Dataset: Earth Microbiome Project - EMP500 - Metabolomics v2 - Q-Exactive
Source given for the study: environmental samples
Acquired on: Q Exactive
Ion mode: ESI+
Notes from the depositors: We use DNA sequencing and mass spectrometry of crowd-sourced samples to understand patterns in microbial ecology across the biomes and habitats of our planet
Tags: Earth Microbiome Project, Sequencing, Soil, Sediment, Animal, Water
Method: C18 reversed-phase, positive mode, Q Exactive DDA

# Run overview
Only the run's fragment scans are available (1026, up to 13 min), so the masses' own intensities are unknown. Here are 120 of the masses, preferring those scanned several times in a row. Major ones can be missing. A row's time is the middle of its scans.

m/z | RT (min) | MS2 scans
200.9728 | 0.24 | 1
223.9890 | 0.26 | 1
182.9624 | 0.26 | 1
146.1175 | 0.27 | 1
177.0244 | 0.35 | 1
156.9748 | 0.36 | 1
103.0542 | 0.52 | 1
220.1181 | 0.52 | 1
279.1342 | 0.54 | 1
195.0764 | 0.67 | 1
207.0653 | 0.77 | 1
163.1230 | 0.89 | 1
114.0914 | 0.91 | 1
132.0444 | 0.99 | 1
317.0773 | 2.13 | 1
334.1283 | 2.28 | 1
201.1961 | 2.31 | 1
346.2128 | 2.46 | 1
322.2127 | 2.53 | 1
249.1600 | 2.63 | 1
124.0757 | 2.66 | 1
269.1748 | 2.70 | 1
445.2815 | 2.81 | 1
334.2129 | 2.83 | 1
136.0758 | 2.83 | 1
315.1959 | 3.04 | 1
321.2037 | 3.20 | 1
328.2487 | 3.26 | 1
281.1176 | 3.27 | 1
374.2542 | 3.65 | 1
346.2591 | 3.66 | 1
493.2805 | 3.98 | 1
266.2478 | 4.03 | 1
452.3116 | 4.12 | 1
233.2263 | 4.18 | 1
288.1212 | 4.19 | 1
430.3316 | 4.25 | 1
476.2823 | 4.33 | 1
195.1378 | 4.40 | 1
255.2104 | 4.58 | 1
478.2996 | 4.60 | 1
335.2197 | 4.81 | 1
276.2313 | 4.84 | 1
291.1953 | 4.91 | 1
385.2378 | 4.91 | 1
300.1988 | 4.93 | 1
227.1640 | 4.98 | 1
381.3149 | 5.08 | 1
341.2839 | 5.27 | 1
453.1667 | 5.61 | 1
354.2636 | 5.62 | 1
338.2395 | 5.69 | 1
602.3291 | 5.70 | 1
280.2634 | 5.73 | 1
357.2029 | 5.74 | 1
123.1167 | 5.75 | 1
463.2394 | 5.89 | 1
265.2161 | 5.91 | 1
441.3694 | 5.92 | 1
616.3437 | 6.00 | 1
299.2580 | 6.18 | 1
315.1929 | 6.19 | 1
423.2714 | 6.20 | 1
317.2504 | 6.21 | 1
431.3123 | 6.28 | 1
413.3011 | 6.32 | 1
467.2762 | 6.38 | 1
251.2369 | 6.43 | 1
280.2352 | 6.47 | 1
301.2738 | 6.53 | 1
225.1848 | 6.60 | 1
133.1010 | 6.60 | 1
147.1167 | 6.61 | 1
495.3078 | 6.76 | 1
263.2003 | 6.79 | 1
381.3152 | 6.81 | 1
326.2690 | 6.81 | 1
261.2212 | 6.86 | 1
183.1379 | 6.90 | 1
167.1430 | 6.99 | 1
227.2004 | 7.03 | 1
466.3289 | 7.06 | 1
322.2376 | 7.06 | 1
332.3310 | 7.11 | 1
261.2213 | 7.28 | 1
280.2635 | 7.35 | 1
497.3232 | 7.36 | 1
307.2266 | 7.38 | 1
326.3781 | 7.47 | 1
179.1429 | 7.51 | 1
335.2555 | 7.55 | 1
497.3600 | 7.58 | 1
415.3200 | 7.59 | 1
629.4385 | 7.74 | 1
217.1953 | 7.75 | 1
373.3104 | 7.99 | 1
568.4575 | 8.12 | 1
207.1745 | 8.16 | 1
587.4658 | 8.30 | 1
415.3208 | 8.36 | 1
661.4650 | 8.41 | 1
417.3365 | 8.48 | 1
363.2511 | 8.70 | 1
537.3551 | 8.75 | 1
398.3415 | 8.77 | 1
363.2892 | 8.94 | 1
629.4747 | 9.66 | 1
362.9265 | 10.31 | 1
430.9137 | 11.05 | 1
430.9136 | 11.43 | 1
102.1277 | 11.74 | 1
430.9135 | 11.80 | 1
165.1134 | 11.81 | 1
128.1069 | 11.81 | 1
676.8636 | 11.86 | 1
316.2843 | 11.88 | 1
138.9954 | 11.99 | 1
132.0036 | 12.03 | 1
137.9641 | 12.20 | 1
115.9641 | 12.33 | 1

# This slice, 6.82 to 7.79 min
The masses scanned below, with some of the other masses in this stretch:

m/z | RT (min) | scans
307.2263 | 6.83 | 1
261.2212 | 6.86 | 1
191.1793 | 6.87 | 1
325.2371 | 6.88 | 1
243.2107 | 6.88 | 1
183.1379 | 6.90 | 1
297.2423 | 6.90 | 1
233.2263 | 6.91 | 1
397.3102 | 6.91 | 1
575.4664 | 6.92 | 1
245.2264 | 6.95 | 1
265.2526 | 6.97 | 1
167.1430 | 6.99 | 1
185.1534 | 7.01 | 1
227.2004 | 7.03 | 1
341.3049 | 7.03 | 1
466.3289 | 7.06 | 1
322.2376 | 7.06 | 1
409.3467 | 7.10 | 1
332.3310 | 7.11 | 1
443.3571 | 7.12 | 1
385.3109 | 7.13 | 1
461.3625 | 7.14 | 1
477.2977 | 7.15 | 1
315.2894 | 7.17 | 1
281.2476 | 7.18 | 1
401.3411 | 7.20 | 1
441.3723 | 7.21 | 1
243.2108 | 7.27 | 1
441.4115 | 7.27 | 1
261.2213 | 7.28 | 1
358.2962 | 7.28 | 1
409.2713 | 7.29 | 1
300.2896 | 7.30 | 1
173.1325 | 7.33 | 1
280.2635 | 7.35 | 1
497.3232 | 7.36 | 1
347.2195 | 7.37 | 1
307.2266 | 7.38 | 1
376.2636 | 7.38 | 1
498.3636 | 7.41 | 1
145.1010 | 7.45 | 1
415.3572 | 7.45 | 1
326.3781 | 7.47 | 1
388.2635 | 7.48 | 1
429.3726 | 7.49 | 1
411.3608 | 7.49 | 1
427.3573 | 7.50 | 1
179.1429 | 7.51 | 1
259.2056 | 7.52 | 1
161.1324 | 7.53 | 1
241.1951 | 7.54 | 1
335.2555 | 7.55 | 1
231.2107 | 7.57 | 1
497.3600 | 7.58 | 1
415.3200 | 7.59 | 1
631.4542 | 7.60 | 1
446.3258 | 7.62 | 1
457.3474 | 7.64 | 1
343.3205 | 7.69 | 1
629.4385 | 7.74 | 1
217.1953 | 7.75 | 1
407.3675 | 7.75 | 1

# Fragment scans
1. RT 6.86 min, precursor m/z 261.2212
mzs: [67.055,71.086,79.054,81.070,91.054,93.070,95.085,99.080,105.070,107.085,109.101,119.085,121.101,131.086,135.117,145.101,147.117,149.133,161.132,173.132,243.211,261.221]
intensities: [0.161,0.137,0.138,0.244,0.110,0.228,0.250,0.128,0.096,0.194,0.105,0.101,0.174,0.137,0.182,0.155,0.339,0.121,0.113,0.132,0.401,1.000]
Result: Composition C18H29O+; not identified further. (p = 1.00). Class: Fatty Acyls.
Peaks: 67.055 C5H7+ | 71.086 C5H11+ | 79.054 C6H7+ | 81.070 C6H9+ | 91.054 C7H7+ | 93.070 C7H9+ | 95.085 C7H11+ | 99.080 C6H11O+ | 105.070 C8H9+ | 107.085 C8H11+ | 109.101 C8H13+ | 119.085 C9H11+ | 131.086 C10H11+ | 135.117 C10H15+ | 145.101 C11H13+ | 147.117 C11H15+ | 149.133 C11H17+ | 161.132 C12H17+ | 173.132 C13H17+ (loss of C5H12O) | 243.211 C18H27+ (loss of H2O) | 261.221 C18H29O+ precursor

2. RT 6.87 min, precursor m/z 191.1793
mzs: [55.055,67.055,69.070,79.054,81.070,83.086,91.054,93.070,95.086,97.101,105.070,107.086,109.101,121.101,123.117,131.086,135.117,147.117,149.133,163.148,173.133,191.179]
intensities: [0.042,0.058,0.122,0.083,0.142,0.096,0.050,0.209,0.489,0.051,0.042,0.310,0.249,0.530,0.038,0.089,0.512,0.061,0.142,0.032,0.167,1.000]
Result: Composition C14H23+; not identified further. (p = 1.00).
Peaks: 55.055 C4H7+ | 67.055 C5H7+ | 69.070 C5H9+ | 79.054 C6H7+ | 81.070 C6H9+ | 83.086 C6H11+ | 91.054 C7H7+ | 93.070 C7H9+ (loss of C7H14) | 95.086 C7H11+ (loss of C7H12) | 97.101 C7H13+ (loss of C7H10) | 105.070 C8H9+ (loss of C6H14) | 107.086 C8H11+ (loss of C6H12) | 109.101 C8H13+ (loss of C6H10) | 123.117 C9H15+ (loss of C5H8) | 135.117 C10H15+ (loss of C4H8) | 147.117 C11H15+ (loss of C3H8) | 149.133 C11H17+ (loss of C3H6) | 163.148 C12H19+ (loss of C2H4) | 191.179 C14H23+ precursor

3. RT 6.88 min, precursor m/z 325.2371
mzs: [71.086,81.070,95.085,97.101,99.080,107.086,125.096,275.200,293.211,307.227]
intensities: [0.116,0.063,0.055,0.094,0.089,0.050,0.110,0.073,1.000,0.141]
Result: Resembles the [M+H]+ spectrum of FA 18:3;O2 (m/z 311.2217); the precursor differs by +CH2. Ion C19H33O4+, neutral C19H32O4. The link is tentative.
Peaks: 81.070 C6H9+ | 95.085 C7H11+ | 97.101 C7H13+ | 99.080 C6H11O+ | 107.086 C8H11+ | 125.096 C8H13O+ | 275.200 C18H27O2+ | 293.211 C18H29O3+ (loss of CH4O) | 307.227 C19H31O3+ (loss of H2O)

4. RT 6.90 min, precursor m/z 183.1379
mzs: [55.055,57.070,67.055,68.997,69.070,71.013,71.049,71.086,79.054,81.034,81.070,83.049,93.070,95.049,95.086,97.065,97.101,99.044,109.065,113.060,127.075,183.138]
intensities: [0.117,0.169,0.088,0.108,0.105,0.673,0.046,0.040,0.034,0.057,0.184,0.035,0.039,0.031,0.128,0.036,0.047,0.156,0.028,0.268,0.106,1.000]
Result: Composition C11H19O2+; not identified further. (p = 1.00).
Peaks: 55.055 C4H7+ | 57.070 C4H9+ | 67.055 C5H7+ | 68.997 C3HO2+ | 69.070 C5H9+ | 71.013 C3H3O2+ | 71.049 C4H7O+ | 71.086 C5H11+ | 79.054 C6H7+ | 81.034 C5H5O+ | 81.070 C6H9+ | 83.049 C5H7O+ | 93.070 C7H9+ (loss of C4H10O2) | 95.049 C6H7O+ (loss of C5H12O) | 95.086 C7H11+ (loss of C4H8O2) | 97.065 C6H9O+ (loss of C5H10O) | 97.101 C7H13+ (loss of C4H6O2) | 99.044 C5H7O2+ (loss of C6H12) | 109.065 C7H9O+ (loss of C4H10O) | 113.060 C6H9O2+ (loss of C5H10) | 127.075 C7H11O2+ (loss of C4H8) | 183.138 C11H19O2+ precursor

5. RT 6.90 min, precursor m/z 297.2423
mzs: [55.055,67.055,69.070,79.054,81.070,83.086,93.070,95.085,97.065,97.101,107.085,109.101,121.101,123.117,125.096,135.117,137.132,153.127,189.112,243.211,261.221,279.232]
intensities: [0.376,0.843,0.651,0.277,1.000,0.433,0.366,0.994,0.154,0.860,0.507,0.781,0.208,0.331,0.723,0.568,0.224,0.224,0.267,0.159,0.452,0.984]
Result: Composition C18H33O3+; not identified further. (p = 1.00).
Peaks: 55.055 C4H7+ | 67.055 C5H7+ | 69.070 C5H9+ | 79.054 C6H7+ | 81.070 C6H9+ | 83.086 C6H11+ | 93.070 C7H9+ | 95.085 C7H11+ | 97.065 C6H9O+ | 97.101 C7H13+ | 107.085 C8H11+ | 109.101 C8H13+ | 123.117 C9H15+ | 125.096 C8H13O+ | 135.117 C10H15+ | 137.132 C10H17+ | 153.127 C10H17O+ | 243.211 C18H27+ (loss of 3 H2O) | 261.221 C18H29O+ (loss of 2 H2O) | 279.232 C18H31O2+ (loss of H2O)

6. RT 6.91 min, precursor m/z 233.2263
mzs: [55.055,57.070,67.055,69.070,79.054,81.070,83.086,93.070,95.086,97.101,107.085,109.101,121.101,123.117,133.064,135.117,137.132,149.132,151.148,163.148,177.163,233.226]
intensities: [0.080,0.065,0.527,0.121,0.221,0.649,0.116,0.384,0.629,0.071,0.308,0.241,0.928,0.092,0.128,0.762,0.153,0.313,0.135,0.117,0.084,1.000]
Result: Composition C17H29+; not identified further. (p = 1.00).
Peaks: 55.055 C4H7+ | 57.070 C4H9+ | 67.055 C5H7+ | 69.070 C5H9+ | 79.054 C6H7+ | 81.070 C6H9+ | 83.086 C6H11+ | 93.070 C7H9+ | 95.086 C7H11+ | 97.101 C7H13+ | 107.085 C8H11+ | 109.101 C8H13+ | 123.117 C9H15+ | 135.117 C10H15+ (loss of C7H14) | 137.132 C10H17+ (loss of C7H12) | 149.132 C11H17+ (loss of C6H12) | 151.148 C11H19+ (loss of C6H10) | 163.148 C12H19+ (loss of C5H10) | 177.163 C13H21+ (loss of C4H8) | 233.226 C17H29+ precursor

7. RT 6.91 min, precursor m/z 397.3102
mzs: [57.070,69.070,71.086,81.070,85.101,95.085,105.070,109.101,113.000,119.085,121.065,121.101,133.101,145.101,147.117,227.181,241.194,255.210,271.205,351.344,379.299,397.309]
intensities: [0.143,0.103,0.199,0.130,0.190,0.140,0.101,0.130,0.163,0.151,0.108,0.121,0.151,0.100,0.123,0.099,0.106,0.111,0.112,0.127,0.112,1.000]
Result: Composition C27H41O2+; not identified further. (p = 0.97).
Peaks: 57.070 C4H9+ | 69.070 C5H9+ | 71.086 C5H11+ | 81.070 C6H9+ | 85.101 C6H13+ | 95.085 C7H11+ | 105.070 C8H9+ | 109.101 C8H13+ | 119.085 C9H11+ | 121.065 C8H9O+ | 133.101 C10H13+ | 145.101 C11H13+ | 147.117 C11H15+ | 241.194 C18H25+ | 255.210 C19H27+ | 271.205 C19H27O+ | 379.299 C27H39O+ (loss of H2O) | 397.309 C27H41O2+ precursor

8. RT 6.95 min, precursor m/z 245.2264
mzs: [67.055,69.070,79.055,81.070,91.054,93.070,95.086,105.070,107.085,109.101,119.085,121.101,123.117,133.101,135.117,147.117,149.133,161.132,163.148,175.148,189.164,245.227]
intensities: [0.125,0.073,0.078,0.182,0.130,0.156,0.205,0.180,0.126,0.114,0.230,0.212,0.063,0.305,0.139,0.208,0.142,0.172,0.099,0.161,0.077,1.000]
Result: Composition C18H29+; not identified further. May be an in-source fragment. (p = 1.00).
Peaks: 67.055 C5H7+ | 69.070 C5H9+ | 79.055 C6H7+ | 81.070 C6H9+ | 91.054 C7H7+ | 93.070 C7H9+ | 95.086 C7H11+ | 105.070 C8H9+ | 107.085 C8H11+ | 109.101 C8H13+ | 119.085 C9H11+ | 123.117 C9H15+ | 133.101 C10H13+ | 135.117 C10H15+ | 147.117 C11H15+ (loss of C7H14) | 149.133 C11H17+ (loss of C7H12) | 161.132 C12H17+ (loss of C6H12) | 163.148 C12H19+ (loss of C6H10) | 175.148 C13H19+ (loss of C5H10) | 189.164 C14H21+ (loss of C4H8) | 245.227 C18H29+ precursor

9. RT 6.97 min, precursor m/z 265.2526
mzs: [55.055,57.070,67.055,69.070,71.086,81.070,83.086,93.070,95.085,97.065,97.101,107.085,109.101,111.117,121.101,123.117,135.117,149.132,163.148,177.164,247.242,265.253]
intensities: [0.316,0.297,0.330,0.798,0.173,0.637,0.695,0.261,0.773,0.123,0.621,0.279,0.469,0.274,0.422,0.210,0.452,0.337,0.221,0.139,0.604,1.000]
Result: Composition C18H33O+; not identified further. (p = 1.00). Class: Fatty Acyls.
Peaks: 55.055 C4H7+ | 57.070 C4H9+ | 67.055 C5H7+ | 69.070 C5H9+ | 71.086 C5H11+ | 81.070 C6H9+ | 83.086 C6H11+ | 93.070 C7H9+ | 95.085 C7H11+ | 97.065 C6H9O+ | 97.101 C7H13+ | 107.085 C8H11+ | 109.101 C8H13+ | 111.117 C8H15+ | 123.117 C9H15+ | 135.117 C10H15+ | 149.132 C11H17+ | 163.148 C12H19+ | 177.164 C13H21+ (loss of C5H12O) | 247.242 C18H31+ (loss of H2O) | 265.253 C18H33O+ precursor

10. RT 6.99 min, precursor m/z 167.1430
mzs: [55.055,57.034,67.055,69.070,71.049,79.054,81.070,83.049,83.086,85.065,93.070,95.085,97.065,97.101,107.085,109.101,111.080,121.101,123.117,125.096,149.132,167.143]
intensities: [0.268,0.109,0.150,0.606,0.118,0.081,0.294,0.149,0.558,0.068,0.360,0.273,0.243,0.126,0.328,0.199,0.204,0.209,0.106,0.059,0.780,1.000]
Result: Composition C11H19O+; not identified further. (p = 1.00).
Peaks: 55.055 C4H7+ | 57.034 C3H5O+ | 67.055 C5H7+ | 69.070 C5H9+ (loss of C6H10O) | 71.049 C4H7O+ (loss of C7H12) | 79.054 C6H7+ (loss of C5H12O) | 81.070 C6H9+ (loss of C5H10O) | 83.049 C5H7O+ (loss of C6H12) | 83.086 C6H11+ (loss of C5H8O) | 85.065 C5H9O+ (loss of C6H10) | 93.070 C7H9+ (loss of C4H10O) | 95.085 C7H11+ (loss of C4H8O) | 97.065 C6H9O+ (loss of C5H10) | 97.101 C7H13+ (loss of C4H6O) | 107.085 C8H11+ (loss of C3H8O) | 109.101 C8H13+ (loss of C3H6O) | 111.080 C7H11O+ (loss of C4H8) | 123.117 C9H15+ (loss of C2H4O) | 125.096 C8H13O+ (loss of C3H6) | 149.132 C11H17+ (loss of H2O) | 167.143 C11H19O+ precursor

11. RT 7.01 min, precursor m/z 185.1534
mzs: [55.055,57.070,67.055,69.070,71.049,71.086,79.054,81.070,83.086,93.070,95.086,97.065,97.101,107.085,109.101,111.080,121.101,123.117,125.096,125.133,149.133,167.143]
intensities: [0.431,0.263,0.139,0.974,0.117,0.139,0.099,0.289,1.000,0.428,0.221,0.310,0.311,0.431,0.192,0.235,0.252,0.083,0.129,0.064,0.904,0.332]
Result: Likely delta-Undecalactone, CCCCCCC1CCCC(=O)O1 or a close isomer (C11H20O2, [M+H]+). (p = 0.80).
Possible structures (probability): 0.25 delta-Undecalactone, CCCCCCC1CCCC(=O)O1 as [M+H]+ | 0.06 11-hydroxyundecanoic acid, O=C(O)CCCCCCCCCCO as [M+H-H2O]+ | 0.04 CCCCCCC1(C)CCC(=O)O1 as [M+H]+ | 0.65 something else
Peaks: 55.055 C4H7+ | 57.070 C4H9+ | 67.055 C5H7+ | 69.070 C5H9+ | 71.049 C4H7O+ | 71.086 C5H11+ | 79.054 C6H7+ | 81.070 C6H9+ | 83.086 C6H11+ | 93.070 C7H9+ | 95.086 C7H11+ (loss of C4H10O2) | 97.065 C6H9O+ (loss of C5H12O) | 97.101 C7H13+ (loss of C4H8O2) | 107.085 C8H11+ | 109.101 C8H13+ (loss of C3H8O2) | 111.080 C7H11O+ (loss of C4H10O) | 123.117 C9H15+ (loss of C2H6O2) | 125.096 C8H13O+ (loss of C3H8O) | 125.133 C9H17+ (loss of C2H4O2) | 149.133 C11H17+ (loss of 2 H2O) | 167.143 C11H19O+ (loss of H2O)

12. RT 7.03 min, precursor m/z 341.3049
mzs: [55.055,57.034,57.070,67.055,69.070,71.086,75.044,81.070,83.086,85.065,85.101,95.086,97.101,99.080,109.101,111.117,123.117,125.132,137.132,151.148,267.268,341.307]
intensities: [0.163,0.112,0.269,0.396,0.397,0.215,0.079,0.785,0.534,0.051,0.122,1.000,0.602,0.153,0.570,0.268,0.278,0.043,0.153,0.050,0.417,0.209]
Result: Composition C21H41O3+; not identified further. (p = 1.00).
Peaks: 55.055 C4H7+ | 57.034 C3H5O+ | 57.070 C4H9+ | 67.055 C5H7+ | 69.070 C5H9+ | 71.086 C5H11+ | 75.044 C3H7O2+ | 81.070 C6H9+ | 83.086 C6H11+ | 85.065 C5H9O+ | 85.101 C6H13+ | 95.086 C7H11+ | 97.101 C7H13+ | 99.080 C6H11O+ | 109.101 C8H13+ | 111.117 C8H15+ | 123.117 C9H15+ | 125.132 C9H17+ | 137.132 C10H17+ | 151.148 C11H19+ | 267.268 C18H35O+ (loss of C3H6O2) | 341.307 C21H41O3+ precursor

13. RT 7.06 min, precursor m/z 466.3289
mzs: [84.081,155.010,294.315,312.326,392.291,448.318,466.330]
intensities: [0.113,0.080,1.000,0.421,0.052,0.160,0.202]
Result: Likely formula C23H48NO6P ([M+H]+, ion C23H49NO6P+). (p = 0.97). Class: Glycerophospholipids.
Peaks: 84.081 C5H10N+ | 155.010 C3H8O5P+ | 294.315 C20H40N+ | 312.326 C20H42NO+ | 392.291 C20H43NO4P+ (loss of C3H6O2) | 448.318 C23H47NO5P+ (loss of H2O) | 466.330 C23H49NO6P+ precursor

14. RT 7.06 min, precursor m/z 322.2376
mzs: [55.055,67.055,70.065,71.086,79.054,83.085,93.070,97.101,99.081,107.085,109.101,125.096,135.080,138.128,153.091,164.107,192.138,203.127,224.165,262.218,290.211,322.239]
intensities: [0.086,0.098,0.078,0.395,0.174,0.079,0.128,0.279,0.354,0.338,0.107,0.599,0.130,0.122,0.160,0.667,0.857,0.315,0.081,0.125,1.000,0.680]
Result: Likely formula C19H31NO3 ([M+H]+, ion C19H32NO3+). (p = 0.99). Class: Organooxygen compounds.
Peaks: 55.055 C4H7+ | 67.055 C5H7+ | 70.065 C4H8N+ | 71.086 C5H11+ | 79.054 C6H7+ | 83.085 C6H11+ | 93.070 C7H9+ | 97.101 C7H13+ | 99.081 C6H11O+ | 107.085 C8H11+ | 109.101 C8H13+ | 125.096 C8H13O+ | 135.080 C9H11O+ | 138.128 C9H16N+ | 153.091 C9H13O2+ | 164.107 C10H14NO+ | 192.138 C12H18NO+ | 224.165 C13H22NO2+ (loss of C6H10O) | 290.211 C18H28NO2+ (loss of CH4O) | 322.239 C19H32NO3+ precursor

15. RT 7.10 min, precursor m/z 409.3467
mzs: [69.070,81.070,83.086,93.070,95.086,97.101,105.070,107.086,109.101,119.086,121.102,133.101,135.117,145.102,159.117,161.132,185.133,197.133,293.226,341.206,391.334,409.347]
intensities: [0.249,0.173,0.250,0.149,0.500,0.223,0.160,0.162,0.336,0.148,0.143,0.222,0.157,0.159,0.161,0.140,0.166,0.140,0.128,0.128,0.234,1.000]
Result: Composition C29H45O+; not identified further. (p = 1.00).
Peaks: 69.070 C5H9+ | 81.070 C6H9+ | 83.086 C6H11+ | 93.070 C7H9+ | 95.086 C7H11+ | 97.101 C7H13+ | 105.070 C8H9+ | 107.086 C8H11+ | 109.101 C8H13+ | 119.086 C9H11+ | 133.101 C10H13+ | 135.117 C10H15+ | 145.102 C11H13+ | 159.117 C12H15+ | 161.132 C12H17+ | 185.133 C14H17+ | 197.133 C15H17+ | 293.226 C22H29+ | 409.347 C29H45O+ precursor

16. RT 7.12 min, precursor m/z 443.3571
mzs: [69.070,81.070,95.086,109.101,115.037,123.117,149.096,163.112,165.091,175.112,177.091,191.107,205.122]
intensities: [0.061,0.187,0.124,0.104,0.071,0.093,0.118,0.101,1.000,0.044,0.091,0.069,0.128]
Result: Fragments with one fitting formula: 163.112 C11H15O+, 149.096 C10H13O+, 123.117 C9H15+, 109.101 C8H13+, 95.086 C7H11+, 81.070 C6H9+, 69.070 C5H9+.

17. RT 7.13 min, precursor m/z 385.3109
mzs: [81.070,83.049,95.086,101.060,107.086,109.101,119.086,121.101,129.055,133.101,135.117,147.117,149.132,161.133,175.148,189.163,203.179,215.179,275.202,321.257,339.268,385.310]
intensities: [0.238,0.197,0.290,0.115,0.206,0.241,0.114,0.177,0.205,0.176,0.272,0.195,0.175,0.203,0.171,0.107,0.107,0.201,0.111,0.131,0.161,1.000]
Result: Composition C26H41O2+; not identified further. (p = 1.00). Class: Steroids and steroid derivatives.
Peaks: 81.070 C6H9+ | 83.049 C5H7O+ | 95.086 C7H11+ | 101.060 C5H9O2+ | 107.086 C8H11+ | 109.101 C8H13+ | 119.086 C9H11+ | 133.101 C10H13+ | 135.117 C10H15+ | 147.117 C11H15+ | 149.132 C11H17+ | 161.133 C12H17+ | 175.148 C13H19+ | 189.163 C14H21+ | 203.179 C15H23+ | 215.179 C16H23+ | 321.257 C24H33+ | 339.268 C24H35O+ (loss of C2H6O) | 385.310 C26H41O2+ precursor

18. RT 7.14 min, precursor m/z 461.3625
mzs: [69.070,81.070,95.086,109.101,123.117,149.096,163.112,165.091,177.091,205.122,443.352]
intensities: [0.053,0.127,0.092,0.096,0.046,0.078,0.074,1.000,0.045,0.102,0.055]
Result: Composition C29H49O4+; not identified further. (p = 1.00). Class: Prenol lipids.
Peaks: 69.070 C5H9+ | 81.070 C6H9+ | 95.086 C7H11+ | 109.101 C8H13+ | 123.117 C9H15+ | 149.096 C10H13O+ | 163.112 C11H15O+ | 165.091 C10H13O2+ | 177.091 C11H13O2+ | 205.122 C13H17O2+ | 443.352 C29H47O3+ (loss of H2O)

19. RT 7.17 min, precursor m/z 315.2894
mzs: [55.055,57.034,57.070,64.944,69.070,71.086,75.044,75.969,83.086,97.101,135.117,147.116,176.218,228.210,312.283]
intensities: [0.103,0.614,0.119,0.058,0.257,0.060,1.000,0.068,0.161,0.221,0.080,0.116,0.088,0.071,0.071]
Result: Probably MG O-16:1, C19H38O3, as [M+H]+. (p = 0.73).
Peaks: 55.055 C4H7+ | 57.034 C3H5O+ | 57.070 C4H9+ | 69.070 C5H9+ | 71.086 C5H11+ | 75.044 C3H7O2+ | 83.086 C6H11+ | 97.101 C7H13+ | 135.117 C10H15+ | 147.116 C11H15+

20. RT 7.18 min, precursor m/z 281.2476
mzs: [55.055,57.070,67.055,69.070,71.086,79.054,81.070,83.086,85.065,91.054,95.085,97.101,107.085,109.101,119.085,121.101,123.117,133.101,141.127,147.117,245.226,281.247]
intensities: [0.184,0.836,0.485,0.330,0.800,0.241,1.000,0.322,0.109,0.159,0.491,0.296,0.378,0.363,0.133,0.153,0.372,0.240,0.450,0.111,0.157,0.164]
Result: Composition C18H33O2+; not identified further. (p = 1.00). Class: Fatty Acyls.
Peaks: 55.055 C4H7+ | 57.070 C4H9+ | 67.055 C5H7+ | 69.070 C5H9+ | 71.086 C5H11+ | 79.054 C6H7+ | 81.070 C6H9+ | 83.086 C6H11+ | 85.065 C5H9O+ | 91.054 C7H7+ | 95.085 C7H11+ | 97.101 C7H13+ | 107.085 C8H11+ | 109.101 C8H13+ | 119.085 C9H11+ | 123.117 C9H15+ | 133.101 C10H13+ | 141.127 C9H17O+ | 147.117 C11H15+ | 245.226 C18H29+ (loss of 2 H2O) | 281.247 C18H33O2+ precursor

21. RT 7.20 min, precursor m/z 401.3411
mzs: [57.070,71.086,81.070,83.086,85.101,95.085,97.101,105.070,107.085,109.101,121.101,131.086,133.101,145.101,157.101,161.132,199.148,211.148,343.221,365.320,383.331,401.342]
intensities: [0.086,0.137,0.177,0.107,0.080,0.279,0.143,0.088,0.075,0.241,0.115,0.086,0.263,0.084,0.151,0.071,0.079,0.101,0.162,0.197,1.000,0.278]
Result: Composition C27H45O2+; not identified further. (p = 1.00). Class: Steroids and steroid derivatives.
Peaks: 57.070 C4H9+ | 71.086 C5H11+ | 81.070 C6H9+ | 83.086 C6H11+ | 85.101 C6H13+ | 95.085 C7H11+ | 97.101 C7H13+ | 105.070 C8H9+ | 107.085 C8H11+ | 109.101 C8H13+ | 131.086 C10H11+ | 133.101 C10H13+ | 145.101 C11H13+ | 157.101 C12H13+ | 161.132 C12H17+ | 199.148 C15H19+ | 211.148 C16H19+ | 365.320 C27H41+ (loss of 2 H2O) | 383.331 C27H43O+ (loss of H2O) | 401.342 C27H45O2+ precursor

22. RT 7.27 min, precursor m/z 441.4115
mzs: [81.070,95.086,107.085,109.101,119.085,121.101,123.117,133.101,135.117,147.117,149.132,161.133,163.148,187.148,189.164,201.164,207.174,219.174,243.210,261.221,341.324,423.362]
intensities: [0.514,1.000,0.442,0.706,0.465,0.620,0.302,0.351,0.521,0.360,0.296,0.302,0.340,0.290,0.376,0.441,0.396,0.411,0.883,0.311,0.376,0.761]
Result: Likely formula C27H53NO3 ([M+H]+, ion C27H54NO3+). What was isolated is the M+1 isotope of that ion. (p = 0.79)

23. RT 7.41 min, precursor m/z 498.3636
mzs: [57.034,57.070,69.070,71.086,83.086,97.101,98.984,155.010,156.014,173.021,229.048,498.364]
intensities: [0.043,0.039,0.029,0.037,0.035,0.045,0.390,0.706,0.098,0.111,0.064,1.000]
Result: Fragments with one fitting formula: 97.101 C7H13+, 71.086 C5H11+, 57.070 C4H9+, 57.034 C3H5O+.

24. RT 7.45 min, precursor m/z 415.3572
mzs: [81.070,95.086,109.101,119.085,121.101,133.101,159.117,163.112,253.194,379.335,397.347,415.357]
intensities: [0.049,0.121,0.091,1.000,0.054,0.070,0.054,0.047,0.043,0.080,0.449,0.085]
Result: Composition C28H47O2+; not identified further. (p = 0.97). Class: Steroids and steroid derivatives. A better scan would help confirm this.
Peaks: 81.070 C6H9+ | 95.086 C7H11+ | 109.101 C8H13+ | 119.085 C9H11+ | 133.101 C10H13+ | 159.117 C12H15+ | 163.112 C11H15O+ | 379.335 C28H43+ (loss of 2 H2O) | 397.347 C28H45O+ (loss of H2O) | 415.357 C28H47O2+ precursor

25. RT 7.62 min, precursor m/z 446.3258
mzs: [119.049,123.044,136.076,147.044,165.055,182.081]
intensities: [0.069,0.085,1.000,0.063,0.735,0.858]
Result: Composition C27H44NO4+; not identified further. (p = 1.00). Class: Carboxylic acids and derivatives.
Peaks: 119.049 C8H7O+ | 123.044 C7H7O2+ | 136.076 C8H10NO+ | 147.044 C9H7O2+ | 165.055 C9H9O3+ | 182.081 C9H12NO3+

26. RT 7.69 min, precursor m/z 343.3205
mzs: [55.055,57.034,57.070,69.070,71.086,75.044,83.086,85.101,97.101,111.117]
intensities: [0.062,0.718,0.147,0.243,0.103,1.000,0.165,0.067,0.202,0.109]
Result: A weak lead: MG O-18:1, C21H42O3, [M+H]+. (p = 0.63).
Peaks: 55.055 C4H7+ | 57.034 C3H5O+ | 57.070 C4H9+ | 69.070 C5H9+ | 71.086 C5H11+ | 75.044 C3H7O2+ | 83.086 C6H11+ | 85.101 C6H13+ | 97.101 C7H13+ | 111.117 C8H15+

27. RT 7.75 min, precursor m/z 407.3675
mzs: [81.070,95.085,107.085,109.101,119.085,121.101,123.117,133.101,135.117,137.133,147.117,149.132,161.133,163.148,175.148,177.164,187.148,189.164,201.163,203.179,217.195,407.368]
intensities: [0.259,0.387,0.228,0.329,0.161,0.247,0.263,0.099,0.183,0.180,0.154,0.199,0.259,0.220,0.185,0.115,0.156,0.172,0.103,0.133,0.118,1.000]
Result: Composition C30H47+; not identified further. (p = 0.97).
Peaks: 81.070 C6H9+ | 95.085 C7H11+ | 107.085 C8H11+ | 109.101 C8H13+ | 119.085 C9H11+ | 123.117 C9H15+ | 133.101 C10H13+ | 135.117 C10H15+ | 137.133 C10H17+ | 147.117 C11H15+ | 149.132 C11H17+ | 161.133 C12H17+ | 163.148 C12H19+ | 175.148 C13H19+ | 177.164 C13H21+ | 187.148 C14H19+ | 189.164 C14H21+ | 201.163 C15H21+ | 203.179 C15H23+ | 217.195 C16H25+ | 407.368 C30H47+ precursor

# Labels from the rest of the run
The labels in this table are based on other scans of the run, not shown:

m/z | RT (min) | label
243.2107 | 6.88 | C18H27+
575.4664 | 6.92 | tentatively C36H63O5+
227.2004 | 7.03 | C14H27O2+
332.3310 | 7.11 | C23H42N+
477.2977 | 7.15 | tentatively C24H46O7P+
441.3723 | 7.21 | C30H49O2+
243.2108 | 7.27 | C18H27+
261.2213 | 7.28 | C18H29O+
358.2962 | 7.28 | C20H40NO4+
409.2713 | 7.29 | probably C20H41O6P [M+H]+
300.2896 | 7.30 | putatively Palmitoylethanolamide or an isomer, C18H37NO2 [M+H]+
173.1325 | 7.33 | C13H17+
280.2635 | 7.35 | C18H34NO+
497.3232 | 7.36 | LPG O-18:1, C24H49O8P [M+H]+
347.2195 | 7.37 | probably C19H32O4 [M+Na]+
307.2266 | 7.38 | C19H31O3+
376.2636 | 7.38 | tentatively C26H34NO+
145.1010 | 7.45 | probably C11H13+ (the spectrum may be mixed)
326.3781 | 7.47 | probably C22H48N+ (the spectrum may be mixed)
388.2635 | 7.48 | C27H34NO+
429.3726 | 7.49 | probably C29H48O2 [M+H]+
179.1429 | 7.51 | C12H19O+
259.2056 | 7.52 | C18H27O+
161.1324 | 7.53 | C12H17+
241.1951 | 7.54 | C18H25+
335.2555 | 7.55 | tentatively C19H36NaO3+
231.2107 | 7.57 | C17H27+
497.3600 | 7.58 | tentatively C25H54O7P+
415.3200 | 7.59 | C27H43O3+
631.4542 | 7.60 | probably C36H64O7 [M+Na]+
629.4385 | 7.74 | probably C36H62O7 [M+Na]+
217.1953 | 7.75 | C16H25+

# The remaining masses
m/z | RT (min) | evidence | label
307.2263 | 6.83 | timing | probably [M+H-H2O]+ of the molecule that gives 325.2371 (C19H32O4)
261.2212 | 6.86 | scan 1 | C18H29O+
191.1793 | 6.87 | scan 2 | C14H23+
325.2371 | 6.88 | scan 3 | probably C19H32O4 [M+H]+
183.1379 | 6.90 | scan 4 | C11H19O2+
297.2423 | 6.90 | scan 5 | C18H33O3+
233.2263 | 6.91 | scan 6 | C17H29+
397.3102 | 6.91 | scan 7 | C27H41O2+
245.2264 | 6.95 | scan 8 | C18H29+
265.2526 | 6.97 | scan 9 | C18H33O+
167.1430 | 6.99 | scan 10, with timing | probably [M+H-H2O]+ of the molecule that gives 185.1534 (likely delta-Undecalactone or an isomer)
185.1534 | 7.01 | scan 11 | likely delta-Undecalactone or an isomer, C11H20O2 [M+H]+
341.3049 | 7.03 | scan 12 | C21H41O3+
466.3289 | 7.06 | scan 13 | probably C23H48NO6P [M+H]+
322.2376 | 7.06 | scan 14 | probably C19H31NO3 [M+H]+
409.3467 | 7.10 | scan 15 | C29H45O+
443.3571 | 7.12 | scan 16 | unassigned
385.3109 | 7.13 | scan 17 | C26H41O2+
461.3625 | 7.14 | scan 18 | C29H49O4+
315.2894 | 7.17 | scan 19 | likely MG O-16:1, C19H38O3 [M+H]+
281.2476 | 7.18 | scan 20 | C18H33O2+
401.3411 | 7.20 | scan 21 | C27H45O2+
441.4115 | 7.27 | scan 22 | perhaps an isotope peak of C27H54NO3+
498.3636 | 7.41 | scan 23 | unassigned
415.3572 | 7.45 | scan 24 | probably C28H47O2+
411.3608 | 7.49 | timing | probably [M+H-H2O]+ of the molecule that gives 429.3726 (C29H48O2)
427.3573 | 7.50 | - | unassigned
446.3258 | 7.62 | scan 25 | C27H44NO4+
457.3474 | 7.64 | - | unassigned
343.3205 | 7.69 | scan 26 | tentatively MG O-18:1, C21H42O3 [M+H]+
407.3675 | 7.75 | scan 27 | C30H47+

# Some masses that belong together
- At 6.88 min, 2 masses probably come from one molecule, C19H32O4: 325.2371 [M+H]+ and 307.2263 [M+H-H2O]+.
- At 7.01 min, 2 masses probably come from one molecule, likely delta-Undecalactone or an isomer (C11H20O2): 185.1534 [M+H]+ and 167.1430 [M+H-H2O]+.
- At 7.49 min, 2 masses probably come from one molecule, C29H48O2: 429.3726 [M+H]+ and 411.3608 [M+H-H2O]+.